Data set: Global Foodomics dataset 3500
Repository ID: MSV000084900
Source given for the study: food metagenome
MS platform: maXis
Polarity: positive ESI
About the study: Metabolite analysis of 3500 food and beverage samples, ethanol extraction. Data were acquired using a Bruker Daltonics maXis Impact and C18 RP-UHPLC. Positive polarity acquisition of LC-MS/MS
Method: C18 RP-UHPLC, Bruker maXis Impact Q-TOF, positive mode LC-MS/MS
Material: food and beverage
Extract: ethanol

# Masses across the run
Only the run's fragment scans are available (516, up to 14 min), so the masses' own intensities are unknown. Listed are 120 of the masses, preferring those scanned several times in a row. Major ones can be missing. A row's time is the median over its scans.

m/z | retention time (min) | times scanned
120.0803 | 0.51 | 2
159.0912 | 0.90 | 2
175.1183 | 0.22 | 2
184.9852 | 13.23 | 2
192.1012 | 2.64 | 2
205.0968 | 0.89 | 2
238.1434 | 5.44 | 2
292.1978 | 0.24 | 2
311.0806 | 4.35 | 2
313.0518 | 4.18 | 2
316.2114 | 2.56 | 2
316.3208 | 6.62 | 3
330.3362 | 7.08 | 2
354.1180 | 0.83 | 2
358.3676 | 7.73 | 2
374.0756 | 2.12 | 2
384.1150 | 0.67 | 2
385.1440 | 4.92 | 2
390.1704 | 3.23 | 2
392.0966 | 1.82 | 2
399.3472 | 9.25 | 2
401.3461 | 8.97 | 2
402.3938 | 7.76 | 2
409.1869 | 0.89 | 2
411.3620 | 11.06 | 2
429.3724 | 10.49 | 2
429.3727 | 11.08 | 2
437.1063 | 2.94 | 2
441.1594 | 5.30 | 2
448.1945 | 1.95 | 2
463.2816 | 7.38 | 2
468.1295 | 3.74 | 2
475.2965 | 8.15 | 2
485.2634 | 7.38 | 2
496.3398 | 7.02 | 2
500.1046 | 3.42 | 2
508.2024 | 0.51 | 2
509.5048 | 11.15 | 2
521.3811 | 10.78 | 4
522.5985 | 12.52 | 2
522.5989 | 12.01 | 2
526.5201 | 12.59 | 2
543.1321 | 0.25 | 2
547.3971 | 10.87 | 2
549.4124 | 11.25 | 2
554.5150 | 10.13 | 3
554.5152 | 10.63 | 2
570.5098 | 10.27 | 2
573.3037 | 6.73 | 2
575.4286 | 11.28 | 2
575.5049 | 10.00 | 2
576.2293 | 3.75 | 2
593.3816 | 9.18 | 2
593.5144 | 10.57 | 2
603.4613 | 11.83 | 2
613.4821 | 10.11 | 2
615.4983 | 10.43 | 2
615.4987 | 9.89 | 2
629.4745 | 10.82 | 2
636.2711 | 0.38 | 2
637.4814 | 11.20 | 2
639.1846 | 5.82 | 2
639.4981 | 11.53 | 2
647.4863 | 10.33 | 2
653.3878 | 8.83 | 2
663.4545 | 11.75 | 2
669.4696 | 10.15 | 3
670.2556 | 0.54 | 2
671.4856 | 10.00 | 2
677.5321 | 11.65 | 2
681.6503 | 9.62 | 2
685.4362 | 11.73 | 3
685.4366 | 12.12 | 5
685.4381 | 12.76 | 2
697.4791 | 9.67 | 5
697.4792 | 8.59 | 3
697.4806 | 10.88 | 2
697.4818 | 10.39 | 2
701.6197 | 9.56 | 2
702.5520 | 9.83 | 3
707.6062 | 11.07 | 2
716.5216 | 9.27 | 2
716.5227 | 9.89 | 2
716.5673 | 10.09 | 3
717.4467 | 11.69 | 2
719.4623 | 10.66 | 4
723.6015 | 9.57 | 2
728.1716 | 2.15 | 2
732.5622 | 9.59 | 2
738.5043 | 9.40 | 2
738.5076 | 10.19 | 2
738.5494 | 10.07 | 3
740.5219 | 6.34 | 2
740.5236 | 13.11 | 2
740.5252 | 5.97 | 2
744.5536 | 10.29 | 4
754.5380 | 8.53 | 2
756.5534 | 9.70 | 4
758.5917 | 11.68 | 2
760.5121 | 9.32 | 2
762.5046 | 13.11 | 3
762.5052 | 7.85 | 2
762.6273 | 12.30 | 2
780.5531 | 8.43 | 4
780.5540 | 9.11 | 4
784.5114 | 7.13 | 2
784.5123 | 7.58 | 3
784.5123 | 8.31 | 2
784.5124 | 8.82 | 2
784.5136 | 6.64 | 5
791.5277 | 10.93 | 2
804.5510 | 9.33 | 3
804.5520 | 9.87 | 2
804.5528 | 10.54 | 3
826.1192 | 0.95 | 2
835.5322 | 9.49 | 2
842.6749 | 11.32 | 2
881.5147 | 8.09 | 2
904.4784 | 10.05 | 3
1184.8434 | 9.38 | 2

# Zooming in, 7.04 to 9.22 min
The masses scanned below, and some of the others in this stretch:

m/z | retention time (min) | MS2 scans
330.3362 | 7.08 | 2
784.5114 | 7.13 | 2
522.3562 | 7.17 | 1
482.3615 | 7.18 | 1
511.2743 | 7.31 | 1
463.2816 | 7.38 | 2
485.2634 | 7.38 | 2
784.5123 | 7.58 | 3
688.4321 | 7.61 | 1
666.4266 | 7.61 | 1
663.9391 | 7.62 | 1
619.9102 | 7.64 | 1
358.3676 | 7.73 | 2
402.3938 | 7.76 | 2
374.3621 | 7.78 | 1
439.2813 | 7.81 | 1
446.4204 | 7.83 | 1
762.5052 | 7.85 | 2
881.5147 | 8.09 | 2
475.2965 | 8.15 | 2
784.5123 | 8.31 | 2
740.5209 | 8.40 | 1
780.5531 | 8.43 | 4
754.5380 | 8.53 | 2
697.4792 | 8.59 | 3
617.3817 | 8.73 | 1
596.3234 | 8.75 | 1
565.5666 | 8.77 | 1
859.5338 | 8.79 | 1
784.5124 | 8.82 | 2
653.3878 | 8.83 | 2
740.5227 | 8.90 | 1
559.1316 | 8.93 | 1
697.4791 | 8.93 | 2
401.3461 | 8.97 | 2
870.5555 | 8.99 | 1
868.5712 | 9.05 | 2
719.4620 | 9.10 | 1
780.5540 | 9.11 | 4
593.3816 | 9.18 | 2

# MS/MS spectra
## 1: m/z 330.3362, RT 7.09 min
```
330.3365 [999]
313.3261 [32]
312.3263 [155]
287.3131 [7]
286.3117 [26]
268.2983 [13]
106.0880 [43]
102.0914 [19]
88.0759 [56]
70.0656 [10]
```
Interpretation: The ion is C20H44NO2+. Likely class: Fatty Acyls.
Peak formulas, by exact mass:
m/z 330.3365 C20H44NO2+ (precursor)
m/z 312.3263 C20H42NO+ loss of H2O
m/z 268.2983 C18H38N+ loss of C2H6O2

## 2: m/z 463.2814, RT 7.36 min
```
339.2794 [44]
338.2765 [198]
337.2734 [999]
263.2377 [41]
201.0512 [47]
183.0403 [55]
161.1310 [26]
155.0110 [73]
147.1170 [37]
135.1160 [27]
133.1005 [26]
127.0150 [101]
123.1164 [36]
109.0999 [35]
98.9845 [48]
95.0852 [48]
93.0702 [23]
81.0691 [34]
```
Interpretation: [M+H]+ of C23H43O7P; a weak lead is CCCCCC=CCC=CCCCCCCCC(=O)OCC(O)COP(=O)(O)OCC or something close to it. Likely class: Glycerophospholipids.
Ranked candidates for C23H43O7P [M+H]+:
41% CCCCCC=CCC=CCCCCCCCC(=O)OCC(O)COP(=O)(O)OCC
5% CCCCCC=CCC=CCCCCCCCC(=O)OC(CO)COP(=O)(O)OCC (in silico)
54% not listed
Peak formulas, by exact mass:
m/z 337.2734 C21H37O3+
m/z 201.0512 C5H14O6P+
m/z 183.0403 C5H12O5P+
m/z 127.0150 C2H8O4P+
m/z 98.9845 H4O4P+
m/z 95.0852 C7H11+

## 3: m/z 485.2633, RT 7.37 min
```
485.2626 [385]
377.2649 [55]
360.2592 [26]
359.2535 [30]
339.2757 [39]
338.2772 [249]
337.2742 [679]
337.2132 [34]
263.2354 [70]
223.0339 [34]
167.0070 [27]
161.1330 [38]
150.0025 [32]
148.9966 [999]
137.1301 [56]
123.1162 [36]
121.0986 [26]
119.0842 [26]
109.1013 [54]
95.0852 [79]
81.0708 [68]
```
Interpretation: Comes out with scan 2, and together they fit one molecule, C23H43O7P, as [M+H]+ there and [M+Na]+ here. [M+Na]+ of C23H43O7P; a weak lead is CCCCCC=CCC=CCCCCCCCC(=O)OCC(O)COP(=O)(O)OCC or something close to it. Likely class: Glycerophospholipids.
Ranked candidates for C23H43O7P [M+Na]+:
35% CCCCCC=CCC=CCCCCCCCC(=O)OCC(O)COP(=O)(O)OCC
7% CCCCCC=CCC=CCCCCCCCC(=O)OCC(O)COP(=O)(OC)OC (in silico)
58% not listed
Peak formulas, by exact mass:
m/z 485.2626 C23H43NaO7P+ (precursor)
m/z 377.2649 C21H38NaO4+
m/z 263.2354 C18H31O+
m/z 148.9966 C2H7NaO4P+
m/z 109.1013 C8H13+
m/z 95.0852 C7H11+

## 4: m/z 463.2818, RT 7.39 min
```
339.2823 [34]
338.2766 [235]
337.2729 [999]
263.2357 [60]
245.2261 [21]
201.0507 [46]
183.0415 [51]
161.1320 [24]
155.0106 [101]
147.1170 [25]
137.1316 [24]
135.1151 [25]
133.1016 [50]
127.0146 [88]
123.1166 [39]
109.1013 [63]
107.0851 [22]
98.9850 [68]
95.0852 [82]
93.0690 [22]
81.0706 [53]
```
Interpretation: [M+H]+ of C23H43O7P; a weak lead is CCCCCC=CCC=CCCCCCCCC(=O)OCC(O)COP(=O)(O)OCC or something close to it. Likely class: Glycerophospholipids.
Ranked candidates for C23H43O7P [M+H]+:
41% CCCCCC=CCC=CCCCCCCCC(=O)OCC(O)COP(=O)(O)OCC
5% CCCCCC=CCC=CCCCCCCCC(=O)OC(CO)COP(=O)(O)OCC (in silico)
54% not listed
Peak formulas, by exact mass:
m/z 337.2729 C21H37O3+
m/z 263.2357 C18H31O+
m/z 201.0507 C5H14O6P+
m/z 183.0415 C5H12O5P+
m/z 155.0106 C3H8O5P+
m/z 133.1016 C10H13+
m/z 127.0146 C2H8O4P+
m/z 109.1013 C8H13+
m/z 95.0852 C7H11+
m/z 81.0706 C6H9+

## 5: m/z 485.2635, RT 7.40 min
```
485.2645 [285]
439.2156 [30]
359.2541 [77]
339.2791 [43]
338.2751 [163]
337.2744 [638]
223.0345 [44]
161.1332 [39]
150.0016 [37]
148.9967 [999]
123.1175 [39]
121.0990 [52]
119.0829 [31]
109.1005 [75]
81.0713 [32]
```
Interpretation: Elutes with scan 2, and the two masses fit one molecule, C23H43O7P, as [M+H]+ there and [M+Na]+ here. [M+Na]+ of C23H43O7P; a weak lead is CCCCCC=CCC=CCCCCCCCC(=O)OCC(O)COP(=O)(O)OCC or something close to it. Likely class: Glycerophospholipids.
Ranked candidates for C23H43O7P [M+Na]+:
35% CCCCCC=CCC=CCCCCCCCC(=O)OCC(O)COP(=O)(O)OCC
7% CCCCCC=CCC=CCCCCCCCC(=O)OCC(O)COP(=O)(OC)OC (in silico)
58% not listed
Peak formulas, by exact mass:
m/z 485.2645 C23H43NaO7P+ (precursor)
m/z 359.2541 C21H36NaO3+
m/z 223.0345 C5H13NaO6P+
m/z 148.9967 C2H7NaO4P+
m/z 109.1005 C8H13+

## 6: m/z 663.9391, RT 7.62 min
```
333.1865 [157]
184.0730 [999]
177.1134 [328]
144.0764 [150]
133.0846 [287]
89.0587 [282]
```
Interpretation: Small ions: 144.0764 C5H10N3O2+, 89.0587 C4H9O2+.

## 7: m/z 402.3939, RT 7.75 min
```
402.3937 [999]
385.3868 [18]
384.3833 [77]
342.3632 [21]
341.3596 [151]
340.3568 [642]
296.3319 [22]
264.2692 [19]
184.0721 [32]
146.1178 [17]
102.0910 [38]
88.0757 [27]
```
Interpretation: [M+H]+ of C24H51NO3; a weak lead is 2-[2-(2-hydroxyethoxy)ethyl-octadecylamino]ethanol, CCCCCCCCCCCCCCCCCCN(CCO)CCOCCO or something close to it. Likely class: Organonitrogen compounds.
Peak formulas, by exact mass:
m/z 402.3937 C24H52NO3+ (precursor)
m/z 384.3833 C24H50NO2+ loss of H2O
m/z 340.3568 C22H46NO+ loss of C2H6O2
m/z 102.0910 C5H12NO+
m/z 88.0757 C4H10NO+

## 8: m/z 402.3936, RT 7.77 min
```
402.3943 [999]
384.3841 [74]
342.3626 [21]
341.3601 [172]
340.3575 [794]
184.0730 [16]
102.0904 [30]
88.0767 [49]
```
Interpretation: [M+H]+ of C24H51NO3; a weak lead is 2-[2-(2-hydroxyethoxy)ethyl-octadecylamino]ethanol, CCCCCCCCCCCCCCCCCCN(CCO)CCOCCO or something close to it. Likely class: Organonitrogen compounds.
Peak formulas, by exact mass:
m/z 402.3943 C24H52NO3+ (precursor)
m/z 384.3841 C24H50NO2+ loss of H2O
m/z 340.3575 C22H46NO+ loss of C2H6O2

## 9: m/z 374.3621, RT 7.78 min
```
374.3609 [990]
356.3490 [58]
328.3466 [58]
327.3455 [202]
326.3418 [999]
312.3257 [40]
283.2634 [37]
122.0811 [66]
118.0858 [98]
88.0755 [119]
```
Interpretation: [M+H]+ of C22H47NO3; a weak lead is N,N-bis(2-hydroxyethyl)octadecan-1-amine oxide, CCCCCCCCCCCCCCCCCC[N+]([O-])(CCO)CCO or something close to it. Likely class: Organonitrogen compounds.
Peak formulas, by exact mass:
m/z 374.3609 C22H48NO3+ (precursor)
m/z 326.3418 C21H44NO+ loss of CH4O2
m/z 122.0811 C4H12NO3+
m/z 118.0858 C5H12NO2+
m/z 88.0755 C4H10NO+

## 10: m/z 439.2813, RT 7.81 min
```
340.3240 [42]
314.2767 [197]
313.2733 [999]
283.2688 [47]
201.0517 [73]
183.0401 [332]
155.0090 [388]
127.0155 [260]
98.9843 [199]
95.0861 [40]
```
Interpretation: [M+H]+ of C21H43O7P; a weak lead is CCCCCCCCCCCCCCCC(=O)OCC(O)COP(=O)(O)OCC or something close to it. Likely class: Glycerophospholipids. This ion alone may not settle the call.
Peak formulas, by exact mass:
m/z 313.2733 C19H37O3+
m/z 201.0517 C5H14O6P+
m/z 155.0090 C3H8O5P+
m/z 127.0155 C2H8O4P+
m/z 98.9843 H4O4P+
m/z 95.0861 C7H11+

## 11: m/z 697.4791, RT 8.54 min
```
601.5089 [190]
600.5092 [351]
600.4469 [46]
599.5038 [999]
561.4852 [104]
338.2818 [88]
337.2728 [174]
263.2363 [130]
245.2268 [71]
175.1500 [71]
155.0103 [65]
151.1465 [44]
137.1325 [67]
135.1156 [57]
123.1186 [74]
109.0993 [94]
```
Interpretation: A weak lead: PA 36:4, C39H69O8P, [M+H]+.
Peak formulas, by exact mass:
m/z 599.5038 C39H67O4+ loss of H3PO4
m/z 561.4852 C36H65O4+
m/z 337.2728 C21H37O3+
m/z 263.2363 C18H31O+
m/z 155.0103 C3H8O5P+
m/z 137.1325 C10H17+
m/z 135.1156 C10H15+

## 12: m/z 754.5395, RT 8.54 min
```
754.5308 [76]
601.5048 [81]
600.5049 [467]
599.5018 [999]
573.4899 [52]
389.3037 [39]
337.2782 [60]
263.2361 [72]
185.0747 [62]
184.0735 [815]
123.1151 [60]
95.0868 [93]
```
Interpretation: phosphatidylcholine; PC 34:4; C42H76NO8P; [M+H]+.
Peak formulas, by exact mass:
m/z 754.5308 C42H77NO8P+ (precursor)
m/z 599.5018 C39H67O4+
m/z 263.2361 C18H31O+
m/z 184.0735 C5H15NO4P+

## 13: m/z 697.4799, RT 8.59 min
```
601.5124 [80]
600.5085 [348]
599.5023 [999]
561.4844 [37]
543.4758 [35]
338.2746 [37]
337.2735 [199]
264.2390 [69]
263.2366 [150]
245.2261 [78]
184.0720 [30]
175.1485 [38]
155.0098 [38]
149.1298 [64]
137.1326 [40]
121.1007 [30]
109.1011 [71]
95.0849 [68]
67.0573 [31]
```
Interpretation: A weak lead: PA 36:4, C39H69O8P, [M+H]+.
Peak formulas, by exact mass:
m/z 599.5023 C39H67O4+ loss of H3PO4
m/z 337.2735 C21H37O3+
m/z 263.2366 C18H31O+
m/z 245.2261 C18H29+
m/z 109.1011 C8H13+
m/z 95.0849 C7H11+

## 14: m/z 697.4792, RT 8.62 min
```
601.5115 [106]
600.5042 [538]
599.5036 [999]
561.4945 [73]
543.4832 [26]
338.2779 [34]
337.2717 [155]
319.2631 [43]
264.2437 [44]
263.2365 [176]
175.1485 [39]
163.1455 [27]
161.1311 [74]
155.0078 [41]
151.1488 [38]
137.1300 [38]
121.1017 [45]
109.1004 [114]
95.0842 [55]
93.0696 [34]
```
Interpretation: A weak lead: PA 36:4, C39H69O8P, [M+H]+. This scan alone may not settle the call.
Peak formulas, by exact mass:
m/z 599.5036 C39H67O4+ loss of H3PO4
m/z 337.2717 C21H37O3+
m/z 319.2631 C21H35O2+
m/z 263.2365 C18H31O+
m/z 161.1311 C12H17+
m/z 121.1017 C9H13+
m/z 109.1004 C8H13+

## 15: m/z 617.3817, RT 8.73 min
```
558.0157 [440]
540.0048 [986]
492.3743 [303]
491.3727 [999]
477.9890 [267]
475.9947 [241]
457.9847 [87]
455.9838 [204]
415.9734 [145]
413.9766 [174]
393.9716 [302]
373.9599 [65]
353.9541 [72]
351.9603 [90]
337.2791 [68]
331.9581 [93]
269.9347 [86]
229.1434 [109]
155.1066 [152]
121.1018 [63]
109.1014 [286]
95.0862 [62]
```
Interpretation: Small ions: 155.1066 C9H15O2+, 109.1014 C8H13+.

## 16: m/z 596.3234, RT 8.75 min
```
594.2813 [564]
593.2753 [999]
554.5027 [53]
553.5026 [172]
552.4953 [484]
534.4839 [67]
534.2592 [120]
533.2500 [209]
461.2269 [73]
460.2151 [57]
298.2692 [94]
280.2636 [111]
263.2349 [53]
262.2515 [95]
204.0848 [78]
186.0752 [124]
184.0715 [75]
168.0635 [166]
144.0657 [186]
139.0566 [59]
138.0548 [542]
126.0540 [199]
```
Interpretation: Small ions: 144.0657 C6H10NO3+, 138.0548 C7H8NO2+.

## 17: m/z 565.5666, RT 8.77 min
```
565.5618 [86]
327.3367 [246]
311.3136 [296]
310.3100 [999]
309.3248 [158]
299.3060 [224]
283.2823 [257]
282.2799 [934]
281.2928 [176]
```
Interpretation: [M+H]+ of C36H72N2O2; a weak lead is N-[2-(hexadecanoylamino)ethyl]octadecanamide, CCCCCCCCCCCCCCCCCC(=O)NCCNC(=O)CCCCCCCCCCCCCCC or something close to it.

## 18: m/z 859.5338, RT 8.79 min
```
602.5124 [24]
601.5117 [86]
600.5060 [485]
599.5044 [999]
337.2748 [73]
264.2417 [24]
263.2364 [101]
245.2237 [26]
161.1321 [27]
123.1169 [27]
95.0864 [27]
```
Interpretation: The ion is C45H80O13P+.

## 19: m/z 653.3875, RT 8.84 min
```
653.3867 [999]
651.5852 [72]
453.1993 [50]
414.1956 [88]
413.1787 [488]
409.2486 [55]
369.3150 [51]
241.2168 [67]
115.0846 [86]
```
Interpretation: Ion C33H58NaO11+, likely [M+Na]+ of C33H58O11; structure open. This scan alone may not settle the call.
Peak formulas, by exact mass:
m/z 653.3867 C33H58NaO11+ (precursor)
m/z 369.3150 C26H41O+

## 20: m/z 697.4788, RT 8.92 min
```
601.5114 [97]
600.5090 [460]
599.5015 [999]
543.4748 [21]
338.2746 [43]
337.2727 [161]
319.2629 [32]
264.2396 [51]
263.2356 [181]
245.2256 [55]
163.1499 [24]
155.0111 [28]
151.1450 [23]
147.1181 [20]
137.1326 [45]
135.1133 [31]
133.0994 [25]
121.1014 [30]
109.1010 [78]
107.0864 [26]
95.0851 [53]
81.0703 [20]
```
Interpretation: A weak lead: PA 36:4, C39H69O8P, [M+H]+.
Peak formulas, by exact mass:
m/z 600.5090 C39H68O4+•
m/z 599.5015 C39H67O4+ loss of H3PO4
m/z 337.2727 C21H37O3+
m/z 263.2356 C18H31O+
m/z 245.2256 C18H29+
m/z 137.1326 C10H17+
m/z 109.1010 C8H13+
m/z 95.0851 C7H11+

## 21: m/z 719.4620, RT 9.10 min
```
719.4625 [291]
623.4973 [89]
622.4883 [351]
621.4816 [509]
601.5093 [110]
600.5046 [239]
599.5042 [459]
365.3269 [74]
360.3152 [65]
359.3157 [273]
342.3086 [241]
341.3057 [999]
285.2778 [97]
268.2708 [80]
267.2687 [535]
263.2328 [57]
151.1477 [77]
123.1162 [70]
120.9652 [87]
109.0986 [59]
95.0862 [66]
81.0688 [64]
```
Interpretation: Best ion formula, uncertain: C39H69NaO8P+.

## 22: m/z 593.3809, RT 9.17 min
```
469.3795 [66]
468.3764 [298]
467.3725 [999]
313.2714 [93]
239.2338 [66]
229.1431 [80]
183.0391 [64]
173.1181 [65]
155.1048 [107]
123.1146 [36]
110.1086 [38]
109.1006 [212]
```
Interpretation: Ion C30H58O9P+, likely [M+H]+ of C30H57O9P; structure open.
Ranked candidates for C30H57O9P [M+H]+:
20% CCCCCCCCCCCCCCCC(=O)OCC(COP(=O)(O)OCC)OC(=O)CCCCCCCC=O (in silico)
80% not listed
Peak formulas, by exact mass:
m/z 467.3725 C28H51O5+
m/z 313.2714 C19H37O3+
m/z 229.1431 C12H21O4+
m/z 109.1006 C8H13+

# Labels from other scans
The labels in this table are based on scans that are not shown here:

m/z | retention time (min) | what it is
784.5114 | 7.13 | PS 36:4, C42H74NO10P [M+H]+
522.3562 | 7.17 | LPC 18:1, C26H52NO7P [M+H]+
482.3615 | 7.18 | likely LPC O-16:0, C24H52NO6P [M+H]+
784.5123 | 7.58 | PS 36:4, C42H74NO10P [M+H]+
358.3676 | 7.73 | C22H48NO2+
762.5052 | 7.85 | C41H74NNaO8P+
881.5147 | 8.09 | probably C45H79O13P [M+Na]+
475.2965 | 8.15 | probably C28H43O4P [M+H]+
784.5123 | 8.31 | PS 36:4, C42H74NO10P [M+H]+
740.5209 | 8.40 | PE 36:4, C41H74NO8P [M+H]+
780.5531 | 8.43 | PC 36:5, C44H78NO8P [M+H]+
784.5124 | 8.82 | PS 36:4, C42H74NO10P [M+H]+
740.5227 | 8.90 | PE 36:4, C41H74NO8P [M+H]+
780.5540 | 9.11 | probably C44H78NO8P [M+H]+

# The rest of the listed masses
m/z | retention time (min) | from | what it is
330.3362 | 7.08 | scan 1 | C20H44NO2+
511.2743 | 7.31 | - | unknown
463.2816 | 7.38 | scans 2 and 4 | tentatively CCCCCC=CCC=CCCCCCCCC(=O)OCC(O)COP(=O)(O)OCC or an isomer, C23H43O7P [M+H]+
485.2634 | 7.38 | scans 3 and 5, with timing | probably [M+Na]+ of the molecule that gives 463.2816 (tentatively CCCCCC=CCC=CCCCCCCCC(=O)OCC(O)COP(=O)(O)OCC or an isomer)
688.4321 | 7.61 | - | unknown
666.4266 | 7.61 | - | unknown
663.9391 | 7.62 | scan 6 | unknown
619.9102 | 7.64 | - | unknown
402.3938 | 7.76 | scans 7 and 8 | tentatively 2-[2-(2-hydroxyethoxy)ethyl-octadecylamino]ethanol or an isomer, C24H51NO3 [M+H]+, usually a lab contaminant
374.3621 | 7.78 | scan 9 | tentatively N,N-bis(2-hydroxyethyl)octadecan-1-amine oxide or an isomer, C22H47NO3 [M+H]+, usually a lab contaminant
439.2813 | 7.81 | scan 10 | tentatively CCCCCCCCCCCCCCCC(=O)OCC(O)COP(=O)(O)OCC or an isomer, C21H43O7P [M+H]+
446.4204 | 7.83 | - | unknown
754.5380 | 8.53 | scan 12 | PC 34:4, C42H76NO8P [M+H]+
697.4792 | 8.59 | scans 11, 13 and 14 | tentatively PA 36:4, C39H69O8P [M+H]+
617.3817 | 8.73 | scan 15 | unknown
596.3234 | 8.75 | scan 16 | unknown
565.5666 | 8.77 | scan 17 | tentatively N-[2-(hexadecanoylamino)ethyl]octadecanamide or an isomer, C36H72N2O2 [M+H]+, usually a lab contaminant
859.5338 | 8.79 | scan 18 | probably C45H80O13P+
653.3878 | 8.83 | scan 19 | probably C33H58O11 [M+Na]+
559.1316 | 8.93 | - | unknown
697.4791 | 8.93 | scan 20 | tentatively PA 36:4, C39H69O8P [M+H]+
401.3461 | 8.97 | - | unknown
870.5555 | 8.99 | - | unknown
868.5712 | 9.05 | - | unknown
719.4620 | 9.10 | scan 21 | tentatively C39H69NaO8P+
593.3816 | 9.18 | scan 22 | probably C30H57O9P [M+H]+

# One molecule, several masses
- At 7.38 min, 2 masses probably come from one molecule, tentatively CCCCCC=CCC=CCCCCCCCC(=O)OCC(O)COP(=O)(O)OCC or an isomer (C23H43O7P): 463.2816 [M+H]+ and 485.2634 [M+Na]+.